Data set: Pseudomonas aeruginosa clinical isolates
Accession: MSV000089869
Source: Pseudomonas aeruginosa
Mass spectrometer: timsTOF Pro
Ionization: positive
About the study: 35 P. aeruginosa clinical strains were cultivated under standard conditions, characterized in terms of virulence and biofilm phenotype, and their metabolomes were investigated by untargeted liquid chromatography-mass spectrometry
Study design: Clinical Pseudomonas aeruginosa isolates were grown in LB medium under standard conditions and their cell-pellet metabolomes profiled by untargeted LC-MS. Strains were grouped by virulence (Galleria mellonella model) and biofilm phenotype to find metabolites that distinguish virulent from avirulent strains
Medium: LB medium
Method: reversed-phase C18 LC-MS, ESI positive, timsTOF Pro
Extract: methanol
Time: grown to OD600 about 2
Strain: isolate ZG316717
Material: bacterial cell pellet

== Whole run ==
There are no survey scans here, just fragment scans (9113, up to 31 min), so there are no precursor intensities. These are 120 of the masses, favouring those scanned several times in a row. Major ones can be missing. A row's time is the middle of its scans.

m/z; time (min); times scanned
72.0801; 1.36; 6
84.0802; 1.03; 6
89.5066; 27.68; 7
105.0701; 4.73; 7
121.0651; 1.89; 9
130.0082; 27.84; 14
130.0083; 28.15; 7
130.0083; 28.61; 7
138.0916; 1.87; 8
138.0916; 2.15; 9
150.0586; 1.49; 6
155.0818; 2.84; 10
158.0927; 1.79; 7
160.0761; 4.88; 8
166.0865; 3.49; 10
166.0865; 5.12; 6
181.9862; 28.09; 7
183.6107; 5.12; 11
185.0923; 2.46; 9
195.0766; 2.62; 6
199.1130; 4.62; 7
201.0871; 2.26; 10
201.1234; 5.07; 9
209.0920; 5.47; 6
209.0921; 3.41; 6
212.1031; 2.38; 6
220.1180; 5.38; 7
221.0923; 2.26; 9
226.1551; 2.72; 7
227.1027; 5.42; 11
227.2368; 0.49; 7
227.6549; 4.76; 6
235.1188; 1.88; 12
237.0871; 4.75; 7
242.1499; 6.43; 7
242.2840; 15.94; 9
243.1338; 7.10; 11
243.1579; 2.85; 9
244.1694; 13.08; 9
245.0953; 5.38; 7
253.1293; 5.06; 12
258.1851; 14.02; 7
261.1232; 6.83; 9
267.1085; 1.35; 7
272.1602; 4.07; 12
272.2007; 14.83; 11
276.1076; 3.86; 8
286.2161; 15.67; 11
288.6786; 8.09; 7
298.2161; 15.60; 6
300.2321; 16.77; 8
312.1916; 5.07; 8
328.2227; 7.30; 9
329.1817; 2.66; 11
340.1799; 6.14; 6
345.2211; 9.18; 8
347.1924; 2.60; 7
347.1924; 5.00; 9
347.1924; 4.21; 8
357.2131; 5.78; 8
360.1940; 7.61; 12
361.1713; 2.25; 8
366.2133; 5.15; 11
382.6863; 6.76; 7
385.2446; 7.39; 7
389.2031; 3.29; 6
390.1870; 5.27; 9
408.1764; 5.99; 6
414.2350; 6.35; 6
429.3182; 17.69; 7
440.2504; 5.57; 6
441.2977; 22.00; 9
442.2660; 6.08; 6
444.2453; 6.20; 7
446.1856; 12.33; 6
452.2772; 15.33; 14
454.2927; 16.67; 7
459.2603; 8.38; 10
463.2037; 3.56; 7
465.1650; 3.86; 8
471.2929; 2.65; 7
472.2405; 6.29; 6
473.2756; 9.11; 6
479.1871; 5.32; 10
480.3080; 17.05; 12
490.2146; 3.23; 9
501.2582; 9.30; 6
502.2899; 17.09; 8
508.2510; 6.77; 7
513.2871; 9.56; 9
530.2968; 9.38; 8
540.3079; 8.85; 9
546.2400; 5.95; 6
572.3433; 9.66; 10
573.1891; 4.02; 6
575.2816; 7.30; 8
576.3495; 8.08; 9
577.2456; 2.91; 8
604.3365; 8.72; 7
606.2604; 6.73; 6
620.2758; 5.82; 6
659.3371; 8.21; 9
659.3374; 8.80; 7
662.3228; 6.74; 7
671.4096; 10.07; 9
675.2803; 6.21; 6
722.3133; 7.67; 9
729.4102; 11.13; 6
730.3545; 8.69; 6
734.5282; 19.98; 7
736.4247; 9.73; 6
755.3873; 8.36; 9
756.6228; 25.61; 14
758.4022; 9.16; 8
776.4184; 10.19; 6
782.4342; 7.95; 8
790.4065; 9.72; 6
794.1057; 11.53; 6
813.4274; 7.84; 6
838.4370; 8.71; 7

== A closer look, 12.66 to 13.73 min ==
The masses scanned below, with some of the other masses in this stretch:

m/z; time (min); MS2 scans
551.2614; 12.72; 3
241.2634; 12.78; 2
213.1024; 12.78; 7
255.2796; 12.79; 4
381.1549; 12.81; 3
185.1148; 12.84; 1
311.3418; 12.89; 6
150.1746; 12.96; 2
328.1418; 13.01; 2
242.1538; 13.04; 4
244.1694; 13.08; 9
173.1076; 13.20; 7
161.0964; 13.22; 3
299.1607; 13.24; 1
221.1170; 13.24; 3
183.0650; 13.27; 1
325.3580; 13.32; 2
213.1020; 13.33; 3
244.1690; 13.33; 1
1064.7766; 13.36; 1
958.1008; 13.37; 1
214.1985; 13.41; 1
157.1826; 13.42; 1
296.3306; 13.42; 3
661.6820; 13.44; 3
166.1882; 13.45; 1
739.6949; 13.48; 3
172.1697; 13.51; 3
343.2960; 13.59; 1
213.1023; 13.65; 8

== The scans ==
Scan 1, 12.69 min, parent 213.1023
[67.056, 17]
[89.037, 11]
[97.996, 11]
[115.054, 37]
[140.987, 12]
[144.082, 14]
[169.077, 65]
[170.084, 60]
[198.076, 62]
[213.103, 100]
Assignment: Ion formula C13H13N2O+; adduct and structure open. This scan alone may not settle the call.

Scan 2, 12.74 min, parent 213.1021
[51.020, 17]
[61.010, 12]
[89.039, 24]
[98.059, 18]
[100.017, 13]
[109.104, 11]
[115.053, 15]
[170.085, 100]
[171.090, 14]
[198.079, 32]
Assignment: Ion C13H13N2O+, likely [M+H]+ of C13H12N2O; structure open.
Assigned peaks:
89.039 = C7H5+
115.053 = C9H7+
170.085 = C11H10N2+•
198.079 = C12H10N2O+•
Chance of each structure for C13H12N2O [M+H]+:
Harmine, COc1ccc2c(c1)[nH]c1c(C)nccc12 (0.21)
6-Methoxyharman, COc1ccc2[nH]c3c(C)nccc3c2c1 (0.07)
something else (0.72)

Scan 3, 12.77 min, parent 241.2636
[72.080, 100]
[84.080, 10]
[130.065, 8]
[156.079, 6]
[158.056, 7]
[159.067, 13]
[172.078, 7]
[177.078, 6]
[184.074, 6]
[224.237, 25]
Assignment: Tentative formulas, best first: C15H33N2+, score 0.88. Top candidate: [M+H]+ of C15H32N2. Assuming C15H33N2+: assigned ions: 224.237 C15H30N+, 84.080 C5H10N+, 72.080 C4H10N+. Losses from the precursor: NH3 to 224.237.

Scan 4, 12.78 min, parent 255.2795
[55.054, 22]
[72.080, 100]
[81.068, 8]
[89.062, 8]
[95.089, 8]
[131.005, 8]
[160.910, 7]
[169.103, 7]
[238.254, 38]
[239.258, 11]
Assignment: Ion C16H35N2+, likely [M+H]+ of C16H34N2; structure open.
Assigned peaks:
55.054 = C4H7+
72.080 = C4H10N+
238.254 = C16H32N+

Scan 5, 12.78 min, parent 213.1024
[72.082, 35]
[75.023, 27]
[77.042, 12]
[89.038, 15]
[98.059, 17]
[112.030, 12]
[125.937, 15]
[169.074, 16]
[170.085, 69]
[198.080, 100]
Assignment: Ion C13H13N2O+, likely [M+H]+ of C13H12N2O; structure open.
Assigned peaks:
89.038 = C7H5+
170.085 = C11H10N2+•
198.080 = C12H10N2O+•
Chance of each structure for C13H12N2O [M+H]+:
Harmine, COc1ccc2c(c1)[nH]c1c(C)nccc12 (0.35)
6-Methoxyharman, COc1ccc2[nH]c3c(C)nccc3c2c1 (0.07)
something else (0.58)

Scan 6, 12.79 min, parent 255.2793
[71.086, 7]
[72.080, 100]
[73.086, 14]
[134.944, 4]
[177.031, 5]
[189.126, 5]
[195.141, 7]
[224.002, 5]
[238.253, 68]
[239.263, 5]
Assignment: Ion C16H35N2+, likely [M+H]+ of C16H34N2; structure open.
Assigned peaks:
71.086 = C5H11+
72.080 = C4H10N+
238.253 = C16H32N+

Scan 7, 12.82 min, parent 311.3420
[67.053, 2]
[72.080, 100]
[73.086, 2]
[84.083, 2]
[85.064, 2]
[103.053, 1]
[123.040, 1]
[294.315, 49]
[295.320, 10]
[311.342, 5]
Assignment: [M+H]+ of C20H42N2; a weak lead is N'-[(Z)-hexadec-9-enyl]butane-1,4-diamine, CCCCCCC=CCCCCCCCCNCCCCN or something close to it. Likely class: Organonitrogen compounds.
Assigned peaks:
72.080 = C4H10N+
294.315 = C20H40N+
311.342 = C20H43N2+ precursor

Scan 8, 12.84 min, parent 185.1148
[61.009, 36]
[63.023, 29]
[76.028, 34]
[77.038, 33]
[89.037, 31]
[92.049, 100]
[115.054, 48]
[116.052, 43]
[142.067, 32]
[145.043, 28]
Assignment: Unassigned.

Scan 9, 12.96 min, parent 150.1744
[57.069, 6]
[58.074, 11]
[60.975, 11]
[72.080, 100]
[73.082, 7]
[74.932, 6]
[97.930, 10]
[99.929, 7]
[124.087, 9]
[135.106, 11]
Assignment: Unassigned.

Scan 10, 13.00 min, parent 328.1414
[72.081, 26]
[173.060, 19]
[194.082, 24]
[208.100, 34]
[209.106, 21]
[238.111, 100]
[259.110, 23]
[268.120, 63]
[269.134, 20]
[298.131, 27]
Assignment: Losses from the precursor: CH2O to 298.131, C2H4O2 to 268.120. Low-mass fragments fit 72.081 C4H10N+.

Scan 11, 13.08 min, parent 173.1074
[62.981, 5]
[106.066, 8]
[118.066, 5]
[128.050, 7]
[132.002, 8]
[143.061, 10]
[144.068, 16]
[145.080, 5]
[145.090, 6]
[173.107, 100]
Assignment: Ion formula C11H13N2+; adduct and structure open.
Assigned peaks:
106.066 = C7H8N+
118.066 = C8H8N+
128.050 = C9H6N+
143.061 = C9H7N2+
144.068 = C9H8N2+•
173.107 = C11H13N2+ precursor

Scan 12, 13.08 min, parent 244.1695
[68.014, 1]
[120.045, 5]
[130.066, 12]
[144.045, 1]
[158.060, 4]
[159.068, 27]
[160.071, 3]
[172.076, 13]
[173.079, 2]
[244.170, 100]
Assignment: C16H21NO, seen as [M+H]+; assigned to HHQ, CCCCCCCc1cc(=O)c2ccccc2[nH]1. Likely class: Quinolines and derivatives.
Assigned peaks:
68.014 = C3H2NO+
120.045 = C7H6NO+
130.066 = C9H8N+
144.045 = C9H6NO+ (piece *c1cc(=O)c2ccccc2[nH]1)
158.060 = C10H8NO+ (piece *Cc1cc(=O)c2ccccc2[nH]1)
159.068 = C10H9NO+•
172.076 = C11H10NO+ (piece *CCc1cc(=O)c2ccccc2[nH]1)
244.170 = C16H22NO+ precursor
Chance of each structure for C16H21NO [M+H]+:
HHQ, CCCCCCCc1cc(=O)c2ccccc2[nH]1 (0.96)
something else (0.04)

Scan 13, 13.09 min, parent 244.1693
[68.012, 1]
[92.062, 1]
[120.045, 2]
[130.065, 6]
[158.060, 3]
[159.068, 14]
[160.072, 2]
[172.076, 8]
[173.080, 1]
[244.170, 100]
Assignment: C16H21NO, seen as [M+H]+; assigned to HHQ, CCCCCCCc1cc(=O)c2ccccc2[nH]1. Likely class: Quinolines and derivatives.
Assigned peaks:
68.012 = C3H2NO+
120.045 = C7H6NO+
130.065 = C9H8N+
158.060 = C10H8NO+ (piece *Cc1cc(=O)c2ccccc2[nH]1)
159.068 = C10H9NO+•
172.076 = C11H10NO+ (piece *CCc1cc(=O)c2ccccc2[nH]1)
244.170 = C16H22NO+ precursor
Chance of each structure for C16H21NO [M+H]+:
HHQ, CCCCCCCc1cc(=O)c2ccccc2[nH]1 (0.96)
something else (0.04)

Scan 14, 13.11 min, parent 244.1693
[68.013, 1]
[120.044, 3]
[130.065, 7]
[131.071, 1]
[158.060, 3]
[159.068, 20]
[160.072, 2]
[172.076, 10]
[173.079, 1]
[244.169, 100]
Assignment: Neutral formula C16H21NO ([M+H]+); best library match HHQ, SMILES c1(=O)cc(CCCCCCC)[nH]c2ccccc12. No standard was run, so an isomer is possible. Class: Organoheterocyclic compounds / Quinolines and derivatives.
Assigned peaks:
68.013 = C3H2NO+
120.044 = C7H6NO+
130.065 = C9H8N+
158.060 = C10H8NO+ (piece *Cc1cc(=O)c2ccccc2[nH]1)
159.068 = C10H9NO+•
172.076 = C11H10NO+ (piece *CCc1cc(=O)c2ccccc2[nH]1)
244.169 = C16H22NO+ precursor

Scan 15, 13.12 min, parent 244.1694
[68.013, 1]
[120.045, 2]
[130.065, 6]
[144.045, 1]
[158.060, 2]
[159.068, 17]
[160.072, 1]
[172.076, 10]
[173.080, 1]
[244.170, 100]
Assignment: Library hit: HHQ; C16H21NO; [M+H]+; c1(CCCCCCC)cc(=O)c2ccccc2[nH]1. Belongs to Quinolines and derivatives.
Assigned peaks:
68.013 = C3H2NO+
120.045 = C7H6NO+
130.065 = C9H8N+
144.045 = C9H6NO+ (piece *c1cc(=O)c2ccccc2[nH]1)
158.060 = C10H8NO+ (piece *Cc1cc(=O)c2ccccc2[nH]1)
159.068 = C10H9NO+•
172.076 = C11H10NO+ (piece *CCc1cc(=O)c2ccccc2[nH]1)
244.170 = C16H22NO+ precursor

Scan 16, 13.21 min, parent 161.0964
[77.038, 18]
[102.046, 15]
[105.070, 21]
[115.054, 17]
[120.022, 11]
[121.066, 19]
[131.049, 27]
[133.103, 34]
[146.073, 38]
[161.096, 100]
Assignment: Ion formula C11H13O+; adduct and structure open.
Assigned peaks:
77.038 = C6H5+
102.046 = C8H6+•
105.070 = C8H9+
115.054 = C9H7+
121.066 = C8H9O+
131.049 = C9H7O+
146.073 = C10H10O+•
161.096 = C11H13O+ precursor

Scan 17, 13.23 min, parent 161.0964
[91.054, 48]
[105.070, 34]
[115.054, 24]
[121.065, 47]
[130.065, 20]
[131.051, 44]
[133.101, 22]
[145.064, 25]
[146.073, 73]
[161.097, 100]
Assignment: Ion formula C11H13O+; adduct and structure open.
Assigned peaks:
91.054 = C7H7+
105.070 = C8H9+
115.054 = C9H7+
121.065 = C8H9O+
133.101 = C10H13+
145.064 = C10H9O+
146.073 = C10H10O+•
161.097 = C11H13O+ precursor

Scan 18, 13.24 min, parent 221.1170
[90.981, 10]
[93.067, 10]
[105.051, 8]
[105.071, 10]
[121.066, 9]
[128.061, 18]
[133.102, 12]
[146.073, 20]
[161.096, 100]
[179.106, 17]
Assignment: Ion formula C13H17O3+; adduct and structure open.
Assigned peaks:
121.066 = C8H9O+
128.061 = C10H8+•
146.073 = C10H10O+•
161.096 = C11H13O+
179.106 = C11H15O2+

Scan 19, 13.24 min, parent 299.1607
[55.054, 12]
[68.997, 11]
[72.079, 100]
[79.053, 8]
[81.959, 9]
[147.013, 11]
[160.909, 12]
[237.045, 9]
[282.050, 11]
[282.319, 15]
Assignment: Ion formula C17H24NaO3+; adduct and structure open. This ion alone may not settle the call. Much of the strong signal is not assigned to this ion.

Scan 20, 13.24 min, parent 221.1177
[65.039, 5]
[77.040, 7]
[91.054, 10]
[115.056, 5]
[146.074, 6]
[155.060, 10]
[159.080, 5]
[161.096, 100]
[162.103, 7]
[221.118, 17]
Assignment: Ion formula C13H17O3+; adduct and structure open.
Assigned peaks:
65.039 = C5H5+
91.054 = C7H7+
159.080 = C11H11O+
161.096 = C11H13O+
221.118 = C13H17O3+ precursor

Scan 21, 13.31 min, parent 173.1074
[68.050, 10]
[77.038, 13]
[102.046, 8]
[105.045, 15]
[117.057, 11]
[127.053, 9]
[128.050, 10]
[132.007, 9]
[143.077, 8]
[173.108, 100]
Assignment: Ion formula C11H13N2+; adduct and structure open.
Assigned peaks:
68.050 = C4H6N+
77.038 = C6H5+
102.046 = C8H6+•
105.045 = C6H5N2+
117.057 = C8H7N+•
128.050 = C9H6N+
173.108 = C11H13N2+ precursor

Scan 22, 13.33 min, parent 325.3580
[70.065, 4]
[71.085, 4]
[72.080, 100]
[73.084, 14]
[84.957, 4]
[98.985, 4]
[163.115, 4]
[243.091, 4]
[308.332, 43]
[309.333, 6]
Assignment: Best ion formula, uncertain: C21H45N2+.
Assigned peaks:
72.080 = C4H10N+
308.332 = C21H42N+
Chance of each structure for C21H44N2 [M+H]+:
N-Oleyl-1,3-propanediamine, CCCCCCCCC=CCCCCCCCCNCCCN (0.16)
something else (0.84)

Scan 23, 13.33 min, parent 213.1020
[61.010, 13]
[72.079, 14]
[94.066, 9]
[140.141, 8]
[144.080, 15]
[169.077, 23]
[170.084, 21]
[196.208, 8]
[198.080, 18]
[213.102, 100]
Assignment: Ion C13H13N2O+, likely [M+H]+ of C13H12N2O; structure open.
Assigned peaks:
94.066 = C6H8N+
144.080 = C10H10N+
169.077 = C11H9N2+
170.084 = C11H10N2+•
198.080 = C12H10N2O+•
213.102 = C13H13N2O+ precursor
Chance of each structure for C13H12N2O [M+H]+:
Harmine, COc1ccc2c(c1)[nH]c1c(C)nccc12 (0.39)
6-Methoxyharman, COc1ccc2[nH]c3c(C)nccc3c2c1 (0.09)
something else (0.52)

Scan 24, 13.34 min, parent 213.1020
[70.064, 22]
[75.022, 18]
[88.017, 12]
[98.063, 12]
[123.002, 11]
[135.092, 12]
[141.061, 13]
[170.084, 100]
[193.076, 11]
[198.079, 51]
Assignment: Ion C13H13N2O+, likely [M+H]+ of C13H12N2O; structure open.
Assigned peaks:
70.064 = C4H8N+
170.084 = C11H10N2+•
198.079 = C12H10N2O+•
Chance of each structure for C13H12N2O [M+H]+:
Harmine, COc1ccc2c(c1)[nH]c1c(C)nccc12 (0.25)
6-Methoxyharman, COc1ccc2[nH]c3c(C)nccc3c2c1 (0.09)
something else (0.66)

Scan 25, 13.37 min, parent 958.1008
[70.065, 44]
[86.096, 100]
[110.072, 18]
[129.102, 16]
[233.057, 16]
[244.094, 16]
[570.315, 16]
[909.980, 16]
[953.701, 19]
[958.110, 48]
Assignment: Low-mass fragments fit 86.096 C5H12N+, 70.065 C4H8N+.

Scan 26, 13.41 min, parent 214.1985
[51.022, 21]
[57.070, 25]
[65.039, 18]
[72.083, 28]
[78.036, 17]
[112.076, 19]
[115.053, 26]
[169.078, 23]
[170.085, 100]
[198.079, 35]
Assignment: Not annotated.

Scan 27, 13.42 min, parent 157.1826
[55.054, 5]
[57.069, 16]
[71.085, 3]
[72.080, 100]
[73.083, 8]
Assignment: No annotation.

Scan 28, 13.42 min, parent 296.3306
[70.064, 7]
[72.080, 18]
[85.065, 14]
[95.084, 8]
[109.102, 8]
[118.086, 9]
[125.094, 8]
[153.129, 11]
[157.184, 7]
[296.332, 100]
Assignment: Ion formula C20H42N+; adduct and structure open.

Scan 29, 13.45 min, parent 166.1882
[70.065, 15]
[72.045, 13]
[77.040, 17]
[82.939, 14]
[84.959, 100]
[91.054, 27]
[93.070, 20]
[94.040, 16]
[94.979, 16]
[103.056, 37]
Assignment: Unassigned.

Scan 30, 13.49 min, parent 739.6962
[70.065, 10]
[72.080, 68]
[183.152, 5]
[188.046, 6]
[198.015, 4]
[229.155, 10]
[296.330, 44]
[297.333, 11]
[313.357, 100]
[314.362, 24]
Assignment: Low-mass fragments fit 72.080 C4H10N+, 70.065 C4H8N+.

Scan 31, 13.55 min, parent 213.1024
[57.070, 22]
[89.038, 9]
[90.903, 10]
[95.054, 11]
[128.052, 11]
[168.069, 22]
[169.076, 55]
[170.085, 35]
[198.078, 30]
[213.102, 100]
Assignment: Ion C13H13N2O+, likely [M+H]+ of C13H12N2O; structure open.
Assigned peaks:
89.038 = C7H5+
168.069 = C11H8N2+•
169.076 = C11H9N2+
170.085 = C11H10N2+•
198.078 = C12H10N2O+•
213.102 = C13H13N2O+ precursor
Chance of each structure for C13H12N2O [M+H]+:
Harmine, COc1ccc2c(c1)[nH]c1c(C)nccc12 (0.39)
6-Methoxyharman, COc1ccc2[nH]c3c(C)nccc3c2c1 (0.12)
7-methoxy-1-methyl-2H-pyrido[3,4-b]indole, COc1ccc2c3cc[nH]c(C)c-3nc2c1 (0.05)
something else (0.44)

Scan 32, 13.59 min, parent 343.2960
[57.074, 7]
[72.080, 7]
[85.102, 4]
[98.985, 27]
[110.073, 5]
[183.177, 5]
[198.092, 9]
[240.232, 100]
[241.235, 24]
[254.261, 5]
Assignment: Ion formula C19H39N2O3+; adduct and structure open. Likely class: Carboxylic acids and derivatives.
Assigned peaks:
72.080 = C4H10N+
85.102 = C6H13+
240.232 = C15H30NO+

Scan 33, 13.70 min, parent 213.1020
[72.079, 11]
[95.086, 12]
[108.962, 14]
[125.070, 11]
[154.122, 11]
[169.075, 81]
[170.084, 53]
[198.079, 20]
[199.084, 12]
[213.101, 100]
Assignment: Ion C13H13N2O+, likely [M+H]+ of C13H12N2O; structure open.
Assigned peaks:
125.070 = C6H9N2O+
169.075 = C11H9N2+
170.084 = C11H10N2+•
198.079 = C12H10N2O+•
213.101 = C13H13N2O+ precursor
Chance of each structure for C13H12N2O [M+H]+:
Harmine, COc1ccc2c(c1)[nH]c1c(C)nccc12 (0.39)
6-Methoxyharman, COc1ccc2[nH]c3c(C)nccc3c2c1 (0.11)
7-methoxy-1-methyl-2H-pyrido[3,4-b]indole, COc1ccc2c3cc[nH]c(C)c-3nc2c1 (0.10)
something else (0.40)

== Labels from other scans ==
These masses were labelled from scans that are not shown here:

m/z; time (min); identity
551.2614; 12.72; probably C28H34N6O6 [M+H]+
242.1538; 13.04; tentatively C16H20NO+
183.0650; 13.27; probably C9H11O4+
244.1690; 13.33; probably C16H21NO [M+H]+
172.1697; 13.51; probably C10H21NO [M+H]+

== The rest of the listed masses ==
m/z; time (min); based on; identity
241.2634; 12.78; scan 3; unknown
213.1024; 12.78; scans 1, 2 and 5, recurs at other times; probably C13H12N2O [M+H]+ (perhaps background, or a peak's tail)
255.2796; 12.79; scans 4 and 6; probably C16H34N2 [M+H]+
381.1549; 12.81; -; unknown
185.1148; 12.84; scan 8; unknown
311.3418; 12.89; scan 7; tentatively N'-[(Z)-hexadec-9-enyl]butane-1,4-diamine or an isomer, C20H42N2 [M+H]+
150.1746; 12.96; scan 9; unknown
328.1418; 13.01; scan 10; unknown
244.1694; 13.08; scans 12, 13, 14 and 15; HHQ, C16H21NO [M+H]+
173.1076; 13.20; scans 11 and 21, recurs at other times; C11H13N2+ (perhaps background, or a peak's tail)
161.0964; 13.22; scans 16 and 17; C11H13O+
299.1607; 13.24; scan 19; probably C17H24NaO3+ (the spectrum may be mixed)
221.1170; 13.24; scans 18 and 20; C13H17O3+
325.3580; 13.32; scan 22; tentatively C21H45N2+
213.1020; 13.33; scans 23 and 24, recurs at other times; probably C13H12N2O [M+H]+ (perhaps background, or a peak's tail)
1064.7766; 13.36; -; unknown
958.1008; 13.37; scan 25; unknown
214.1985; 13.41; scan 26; unknown
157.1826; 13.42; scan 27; unknown
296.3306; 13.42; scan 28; probably C20H42N+
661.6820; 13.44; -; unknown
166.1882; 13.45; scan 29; unknown
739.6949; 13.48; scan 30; unknown
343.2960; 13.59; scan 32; C19H39N2O3+
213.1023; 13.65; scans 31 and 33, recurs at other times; probably C13H12N2O [M+H]+ (perhaps background, or a peak's tail)